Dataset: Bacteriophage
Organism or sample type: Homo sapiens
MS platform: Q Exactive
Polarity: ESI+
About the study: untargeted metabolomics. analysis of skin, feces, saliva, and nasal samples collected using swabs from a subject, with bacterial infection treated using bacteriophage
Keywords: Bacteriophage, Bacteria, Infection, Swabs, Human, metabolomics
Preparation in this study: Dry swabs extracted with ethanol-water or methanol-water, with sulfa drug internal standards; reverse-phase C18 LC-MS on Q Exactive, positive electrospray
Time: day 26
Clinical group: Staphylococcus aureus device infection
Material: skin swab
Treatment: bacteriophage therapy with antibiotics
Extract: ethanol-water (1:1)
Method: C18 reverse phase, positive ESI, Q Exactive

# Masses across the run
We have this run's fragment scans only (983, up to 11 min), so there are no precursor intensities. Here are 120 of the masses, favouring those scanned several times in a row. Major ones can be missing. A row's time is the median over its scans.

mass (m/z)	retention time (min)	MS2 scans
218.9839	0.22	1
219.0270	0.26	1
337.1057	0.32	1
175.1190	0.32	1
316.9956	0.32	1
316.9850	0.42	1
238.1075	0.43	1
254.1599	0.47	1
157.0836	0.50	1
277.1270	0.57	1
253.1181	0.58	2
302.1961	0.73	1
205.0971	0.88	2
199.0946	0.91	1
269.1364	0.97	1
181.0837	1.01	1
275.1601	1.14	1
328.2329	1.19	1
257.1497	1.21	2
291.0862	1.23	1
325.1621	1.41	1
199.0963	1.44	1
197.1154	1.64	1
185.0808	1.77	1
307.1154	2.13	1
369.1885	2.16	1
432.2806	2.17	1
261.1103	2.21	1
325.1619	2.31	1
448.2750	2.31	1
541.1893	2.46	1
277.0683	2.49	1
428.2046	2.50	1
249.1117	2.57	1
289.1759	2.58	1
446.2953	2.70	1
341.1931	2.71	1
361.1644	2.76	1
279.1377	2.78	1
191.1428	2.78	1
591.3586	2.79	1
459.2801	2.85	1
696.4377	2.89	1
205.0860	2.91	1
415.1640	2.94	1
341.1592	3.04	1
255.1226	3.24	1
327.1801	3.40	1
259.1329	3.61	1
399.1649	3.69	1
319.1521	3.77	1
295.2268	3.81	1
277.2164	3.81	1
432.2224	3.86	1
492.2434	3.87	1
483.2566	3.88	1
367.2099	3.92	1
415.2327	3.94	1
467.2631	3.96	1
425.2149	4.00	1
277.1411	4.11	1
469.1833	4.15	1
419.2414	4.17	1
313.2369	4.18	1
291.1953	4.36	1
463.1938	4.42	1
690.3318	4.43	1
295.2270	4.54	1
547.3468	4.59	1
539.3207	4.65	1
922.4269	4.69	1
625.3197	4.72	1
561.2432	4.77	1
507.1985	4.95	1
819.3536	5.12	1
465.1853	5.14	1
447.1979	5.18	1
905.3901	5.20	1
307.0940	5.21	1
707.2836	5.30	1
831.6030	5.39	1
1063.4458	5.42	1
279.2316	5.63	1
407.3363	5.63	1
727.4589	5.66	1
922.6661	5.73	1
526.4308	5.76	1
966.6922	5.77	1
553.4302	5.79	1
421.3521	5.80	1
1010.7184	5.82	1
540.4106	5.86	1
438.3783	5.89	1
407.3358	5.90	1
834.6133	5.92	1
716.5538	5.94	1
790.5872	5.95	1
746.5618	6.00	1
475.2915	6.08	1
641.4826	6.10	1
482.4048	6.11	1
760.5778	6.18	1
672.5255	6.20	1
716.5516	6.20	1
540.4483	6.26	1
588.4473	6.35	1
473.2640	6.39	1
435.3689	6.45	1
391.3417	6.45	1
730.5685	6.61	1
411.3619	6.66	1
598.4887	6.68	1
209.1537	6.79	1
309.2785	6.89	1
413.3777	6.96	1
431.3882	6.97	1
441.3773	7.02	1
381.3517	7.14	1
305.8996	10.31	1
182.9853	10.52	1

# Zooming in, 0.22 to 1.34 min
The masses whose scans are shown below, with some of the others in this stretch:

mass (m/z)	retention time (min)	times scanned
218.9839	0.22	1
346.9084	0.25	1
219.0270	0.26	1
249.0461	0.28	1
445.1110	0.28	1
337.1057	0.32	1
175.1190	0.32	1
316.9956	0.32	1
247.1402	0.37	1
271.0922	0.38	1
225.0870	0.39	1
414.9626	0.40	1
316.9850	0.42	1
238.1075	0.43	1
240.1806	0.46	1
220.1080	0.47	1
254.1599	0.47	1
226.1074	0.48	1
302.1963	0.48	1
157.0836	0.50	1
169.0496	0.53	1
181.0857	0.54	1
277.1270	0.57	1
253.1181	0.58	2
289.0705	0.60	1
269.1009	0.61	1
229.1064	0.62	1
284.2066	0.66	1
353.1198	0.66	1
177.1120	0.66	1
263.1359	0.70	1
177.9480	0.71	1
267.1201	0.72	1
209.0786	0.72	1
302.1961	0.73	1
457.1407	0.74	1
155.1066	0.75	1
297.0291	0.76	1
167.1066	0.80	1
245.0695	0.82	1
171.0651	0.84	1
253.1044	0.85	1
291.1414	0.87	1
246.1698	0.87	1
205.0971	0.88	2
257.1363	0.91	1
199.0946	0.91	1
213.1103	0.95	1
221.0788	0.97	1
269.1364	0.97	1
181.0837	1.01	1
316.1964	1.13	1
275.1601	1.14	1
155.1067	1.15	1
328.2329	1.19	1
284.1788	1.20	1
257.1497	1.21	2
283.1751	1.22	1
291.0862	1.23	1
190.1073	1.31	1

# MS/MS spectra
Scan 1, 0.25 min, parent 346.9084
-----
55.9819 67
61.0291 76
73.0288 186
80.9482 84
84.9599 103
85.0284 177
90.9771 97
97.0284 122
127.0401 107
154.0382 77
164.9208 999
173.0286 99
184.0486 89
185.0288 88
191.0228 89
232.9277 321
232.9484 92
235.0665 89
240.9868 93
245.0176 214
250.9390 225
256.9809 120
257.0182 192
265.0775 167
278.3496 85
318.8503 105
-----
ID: Low-mass fragments fit 97.0284 C5H5O2+, 85.0284 C4H5O2+, 73.0288 C3H5O2+. No formula scored well. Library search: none.

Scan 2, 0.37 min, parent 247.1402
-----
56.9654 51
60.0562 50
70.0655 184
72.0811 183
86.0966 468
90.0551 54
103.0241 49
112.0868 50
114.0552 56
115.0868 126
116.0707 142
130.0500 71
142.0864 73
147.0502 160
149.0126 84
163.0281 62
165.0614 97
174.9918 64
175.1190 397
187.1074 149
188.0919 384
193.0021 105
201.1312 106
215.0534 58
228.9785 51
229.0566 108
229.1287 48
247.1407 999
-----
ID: Peaks explained: 188.0919 C8H14NO4+, 175.1190 C6H15N4O2+, 86.0966 C5H12N+, 70.0655 C4H8N+. C9H19N4O4+; most likely C9H18N4O4 as [M+H]+. No structure assigned. Confidence 0.81. Likely class: Carboxylic acids and derivatives.
Ranked candidates for C9H18N4O4 [M+H]+:
  CC(O)C(=O)NC(CCCNC(=N)N)C(=O)O (in silico) 17%
  Octopine, CC(NC(CCCNC(=N)N)C(=O)O)C(=O)O 3%
  none of these 80%

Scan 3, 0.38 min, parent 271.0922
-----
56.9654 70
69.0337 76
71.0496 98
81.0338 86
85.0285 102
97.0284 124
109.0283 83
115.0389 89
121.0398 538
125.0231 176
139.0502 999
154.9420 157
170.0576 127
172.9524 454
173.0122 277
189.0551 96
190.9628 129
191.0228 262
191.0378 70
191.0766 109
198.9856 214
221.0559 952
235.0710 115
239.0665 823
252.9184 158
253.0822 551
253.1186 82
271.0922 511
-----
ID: Assigned product ions: 253.0822 C11H13N2O5+, 239.0665 C10H11N2O5+, 221.0559 C10H9N2O4+, 139.0502 C6H7N2O2+. Best ion formula, uncertain: C11H15N2O6+. Confidence 0.83.

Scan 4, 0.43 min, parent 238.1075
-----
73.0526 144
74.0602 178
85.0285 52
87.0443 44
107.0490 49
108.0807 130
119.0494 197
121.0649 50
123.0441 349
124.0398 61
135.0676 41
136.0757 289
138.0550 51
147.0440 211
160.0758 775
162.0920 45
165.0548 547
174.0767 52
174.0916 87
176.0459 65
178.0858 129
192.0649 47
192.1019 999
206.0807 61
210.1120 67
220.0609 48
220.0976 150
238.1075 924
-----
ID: Assigned ions: 192.1019 C11H14NO2+, 165.0548 C9H9O3+, 160.0758 C10H10NO+. Level 3: related to the [M+H]+ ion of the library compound, O=C(O)C(CO)NC(Cc1ccc(O)cc1)C(=O)O, with -O2 (-31.9898 Da). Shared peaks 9, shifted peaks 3. So [M+H]+ of C12H15NO4. Treat the relationship as a lead only.

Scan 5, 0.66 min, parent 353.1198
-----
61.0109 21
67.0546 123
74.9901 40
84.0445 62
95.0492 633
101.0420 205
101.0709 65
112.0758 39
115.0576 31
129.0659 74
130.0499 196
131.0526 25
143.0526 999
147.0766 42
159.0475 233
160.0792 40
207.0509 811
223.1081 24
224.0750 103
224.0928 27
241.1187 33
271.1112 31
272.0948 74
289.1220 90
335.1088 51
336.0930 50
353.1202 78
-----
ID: Assigned ions: 207.0509 C8H15O2S2+, 143.0526 C7H11OS+. C13H25N2O5S2+; most likely C13H24N2O5S2 as [M+H]+. No structure assigned. Confidence 0.73. Likely class: Carboxylic acids and derivatives.

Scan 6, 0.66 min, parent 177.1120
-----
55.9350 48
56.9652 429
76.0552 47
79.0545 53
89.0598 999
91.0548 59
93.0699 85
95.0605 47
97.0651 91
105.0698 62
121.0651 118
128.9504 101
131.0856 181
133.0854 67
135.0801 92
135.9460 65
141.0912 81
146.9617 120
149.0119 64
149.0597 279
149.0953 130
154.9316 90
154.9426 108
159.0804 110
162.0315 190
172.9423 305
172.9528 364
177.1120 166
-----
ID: Assigned product ions: 141.0912 C8H13O2+, 133.0854 C6H13O3+, 105.0698 C8H9+, 97.0651 C6H9O+, 93.0699 C7H9+, 89.0598 C4H9O2+. Composition C8H17O4+; not identified further.

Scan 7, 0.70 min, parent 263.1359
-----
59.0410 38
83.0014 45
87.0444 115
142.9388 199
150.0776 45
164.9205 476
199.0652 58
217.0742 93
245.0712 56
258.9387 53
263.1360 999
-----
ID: Low-mass fragments fit 150.0776 C6H8N5+, 87.0444 C4H7O2+. No formula scored well. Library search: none.

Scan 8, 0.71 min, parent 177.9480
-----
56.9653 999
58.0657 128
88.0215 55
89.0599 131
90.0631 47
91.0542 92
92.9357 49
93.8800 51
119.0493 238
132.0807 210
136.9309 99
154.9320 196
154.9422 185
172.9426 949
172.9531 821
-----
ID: Reads as inorganic or metal-containing ion. Confidence 0.80.

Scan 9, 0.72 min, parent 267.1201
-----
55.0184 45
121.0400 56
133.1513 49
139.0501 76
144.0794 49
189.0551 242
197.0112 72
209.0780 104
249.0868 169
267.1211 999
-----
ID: Best ion formula, uncertain: C12H20NaO5+. A better scan would help confirm this.

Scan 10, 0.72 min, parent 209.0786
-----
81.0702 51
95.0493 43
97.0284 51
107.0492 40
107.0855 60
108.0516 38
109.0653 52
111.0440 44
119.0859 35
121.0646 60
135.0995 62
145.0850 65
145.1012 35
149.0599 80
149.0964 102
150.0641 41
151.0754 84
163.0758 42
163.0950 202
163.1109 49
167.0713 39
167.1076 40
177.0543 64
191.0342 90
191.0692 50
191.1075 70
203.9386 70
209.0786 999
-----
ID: Precursor loses H2O to 191.0692. Best ion formula, uncertain: C9H14NaO4+. A better scan would help confirm this.

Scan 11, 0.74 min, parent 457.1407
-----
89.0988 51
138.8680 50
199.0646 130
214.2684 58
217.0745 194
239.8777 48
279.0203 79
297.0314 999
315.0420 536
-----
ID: Ranked ion formulas (unconfirmed): C23H22FN2O7+, score 0.24. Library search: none.

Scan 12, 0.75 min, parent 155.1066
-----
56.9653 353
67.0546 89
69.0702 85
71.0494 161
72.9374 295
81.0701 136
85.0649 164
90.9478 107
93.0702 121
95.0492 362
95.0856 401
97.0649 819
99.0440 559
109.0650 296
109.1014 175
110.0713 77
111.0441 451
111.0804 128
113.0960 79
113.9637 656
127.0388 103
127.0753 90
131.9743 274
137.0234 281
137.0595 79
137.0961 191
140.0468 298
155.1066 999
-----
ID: Precursor loses H2O to 137.0961, C2H6O to 109.0650, C4H8 to 99.0440, C2H4O2 to 95.0856. Fragments: 111.0441 C6H7O2+, 109.0650 C7H9O+, 99.0440 C5H7O2+, 97.0649 C6H9O+, 95.0856 C7H11+, 95.0492 C6H7O+. C9H15O2+; most likely C9H14O2 as [M+H]+. No structure assigned. Confidence 0.85.

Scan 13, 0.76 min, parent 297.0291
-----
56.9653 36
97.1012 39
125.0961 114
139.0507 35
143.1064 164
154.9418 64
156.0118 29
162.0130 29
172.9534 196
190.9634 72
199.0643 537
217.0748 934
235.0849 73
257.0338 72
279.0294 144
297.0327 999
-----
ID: No formula scored well. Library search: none.

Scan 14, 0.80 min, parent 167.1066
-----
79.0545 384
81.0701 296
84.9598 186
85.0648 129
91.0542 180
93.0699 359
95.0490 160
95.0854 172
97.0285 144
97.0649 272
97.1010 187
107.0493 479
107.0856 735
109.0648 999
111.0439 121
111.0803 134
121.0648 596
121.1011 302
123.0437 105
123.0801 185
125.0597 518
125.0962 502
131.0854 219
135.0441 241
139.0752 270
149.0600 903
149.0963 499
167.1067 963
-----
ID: Precursor loses C2H2O to 125.0962, C3H6 to 125.0597, C2H6O to 121.0648, C2H4O2 to 107.0856. C10H15O2+; most likely C10H14O2 as [M+H]+. No structure assigned. Confidence 0.84.

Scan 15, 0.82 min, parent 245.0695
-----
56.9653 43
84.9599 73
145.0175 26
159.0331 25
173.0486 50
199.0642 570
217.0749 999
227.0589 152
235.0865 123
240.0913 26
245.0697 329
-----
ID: Reads as metal adduct ion. Confidence 0.85.

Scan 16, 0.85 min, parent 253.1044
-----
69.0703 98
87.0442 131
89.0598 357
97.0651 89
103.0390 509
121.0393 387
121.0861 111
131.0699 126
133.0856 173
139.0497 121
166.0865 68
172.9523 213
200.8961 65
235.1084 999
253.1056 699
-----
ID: Best ion formula, uncertain: C11H18NaO5+. A better scan would help confirm this.

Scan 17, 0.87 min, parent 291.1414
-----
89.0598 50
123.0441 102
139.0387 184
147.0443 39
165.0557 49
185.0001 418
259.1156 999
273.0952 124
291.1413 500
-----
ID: Precursor loses CH4O to 259.1156. Low-mass fragments fit 123.0441 C7H7O2+. No formula scored well. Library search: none.

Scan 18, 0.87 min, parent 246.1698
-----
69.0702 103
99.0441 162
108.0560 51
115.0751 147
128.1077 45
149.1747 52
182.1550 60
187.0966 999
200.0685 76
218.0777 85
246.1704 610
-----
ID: Precursor loses C3H9N to 187.0966. Fragment formulas: 187.0966 C9H15O4+, 99.0441 C5H7O2+. C12H24NO4+; most likely C12H24NO4 as [M]+. No structure assigned. Confidence 0.88. Likely class: Organonitrogen compounds.

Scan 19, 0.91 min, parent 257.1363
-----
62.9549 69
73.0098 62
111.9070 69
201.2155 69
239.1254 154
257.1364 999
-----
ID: Precursor loses H2O to 239.1254. Best ion formula, uncertain: C11H22NaO5+. A better scan would help confirm this.

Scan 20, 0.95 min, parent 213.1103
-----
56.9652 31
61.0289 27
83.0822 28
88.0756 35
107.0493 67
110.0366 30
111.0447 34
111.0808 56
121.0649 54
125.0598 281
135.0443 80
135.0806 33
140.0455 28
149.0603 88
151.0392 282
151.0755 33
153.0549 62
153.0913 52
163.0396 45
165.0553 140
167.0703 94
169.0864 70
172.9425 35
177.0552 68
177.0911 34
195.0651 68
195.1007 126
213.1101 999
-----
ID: Precursor loses H2O to 195.1007. Best ion formula, uncertain: C9H18NaO4+. The call may need more than this one scan.

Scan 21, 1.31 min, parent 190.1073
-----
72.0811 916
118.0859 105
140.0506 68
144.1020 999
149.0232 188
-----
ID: Composition C8H16NO4+; not identified further. Confidence 1.00. Likely class: Carboxylic acids and derivatives.

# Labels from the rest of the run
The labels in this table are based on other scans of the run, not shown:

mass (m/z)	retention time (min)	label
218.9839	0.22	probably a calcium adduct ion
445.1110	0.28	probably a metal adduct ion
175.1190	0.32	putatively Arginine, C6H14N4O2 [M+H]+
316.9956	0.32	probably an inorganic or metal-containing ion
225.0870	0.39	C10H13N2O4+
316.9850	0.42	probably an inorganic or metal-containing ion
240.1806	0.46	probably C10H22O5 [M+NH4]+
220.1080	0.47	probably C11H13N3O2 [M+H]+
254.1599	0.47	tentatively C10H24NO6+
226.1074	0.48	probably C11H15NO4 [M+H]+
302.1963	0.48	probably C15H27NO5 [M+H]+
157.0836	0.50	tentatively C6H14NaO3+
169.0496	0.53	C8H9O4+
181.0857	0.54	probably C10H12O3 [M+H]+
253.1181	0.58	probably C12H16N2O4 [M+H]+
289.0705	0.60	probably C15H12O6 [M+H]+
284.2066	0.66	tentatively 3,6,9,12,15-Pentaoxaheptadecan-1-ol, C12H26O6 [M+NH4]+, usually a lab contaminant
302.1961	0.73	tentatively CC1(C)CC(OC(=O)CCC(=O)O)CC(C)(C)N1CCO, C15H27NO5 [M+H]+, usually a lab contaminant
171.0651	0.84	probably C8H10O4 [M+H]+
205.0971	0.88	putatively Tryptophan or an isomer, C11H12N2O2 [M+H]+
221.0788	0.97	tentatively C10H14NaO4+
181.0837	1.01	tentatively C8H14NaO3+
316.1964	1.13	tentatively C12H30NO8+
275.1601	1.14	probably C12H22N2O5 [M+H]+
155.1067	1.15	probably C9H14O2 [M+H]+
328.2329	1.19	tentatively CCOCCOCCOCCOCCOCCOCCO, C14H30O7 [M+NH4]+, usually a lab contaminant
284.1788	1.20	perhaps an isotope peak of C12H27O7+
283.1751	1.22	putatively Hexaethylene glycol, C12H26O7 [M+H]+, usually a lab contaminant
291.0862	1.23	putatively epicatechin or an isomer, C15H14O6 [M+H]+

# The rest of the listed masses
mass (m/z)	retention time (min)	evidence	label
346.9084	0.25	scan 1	unlabelled
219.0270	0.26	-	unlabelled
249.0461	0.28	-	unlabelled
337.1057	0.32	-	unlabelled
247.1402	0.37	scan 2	probably C9H18N4O4 [M+H]+
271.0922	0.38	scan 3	tentatively C11H15N2O6+
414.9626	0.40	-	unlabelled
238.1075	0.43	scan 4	probably C12H15NO4 [M+H]+
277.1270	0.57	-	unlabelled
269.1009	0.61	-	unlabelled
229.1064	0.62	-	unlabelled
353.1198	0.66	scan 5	probably C13H24N2O5S2 [M+H]+
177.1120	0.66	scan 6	probably C8H17O4+
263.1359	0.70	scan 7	unlabelled
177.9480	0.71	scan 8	probably an inorganic or metal-containing ion
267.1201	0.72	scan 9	tentatively C12H20NaO5+
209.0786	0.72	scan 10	tentatively C9H14NaO4+
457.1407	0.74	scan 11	unlabelled
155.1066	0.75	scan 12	probably C9H14O2 [M+H]+
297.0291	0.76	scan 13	unlabelled
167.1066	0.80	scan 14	probably C10H14O2 [M+H]+
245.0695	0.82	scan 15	probably a metal adduct ion
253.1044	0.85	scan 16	tentatively C11H18NaO5+
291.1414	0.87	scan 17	unlabelled
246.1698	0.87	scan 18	probably C12H24NO4 [M]+
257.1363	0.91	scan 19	tentatively C11H22NaO5+
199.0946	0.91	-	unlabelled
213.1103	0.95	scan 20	tentatively C9H18NaO4+
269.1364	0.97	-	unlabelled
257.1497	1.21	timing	probably [M+H-H2O]+ of the molecule that gives 275.1601 (C12H22N2O5)
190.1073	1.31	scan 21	C8H16NO4+

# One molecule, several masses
- At 1.14 min, 2 masses probably come from one molecule, C12H22N2O5: 275.1601 [M+H]+ and 257.1497 [M+H-H2O]+.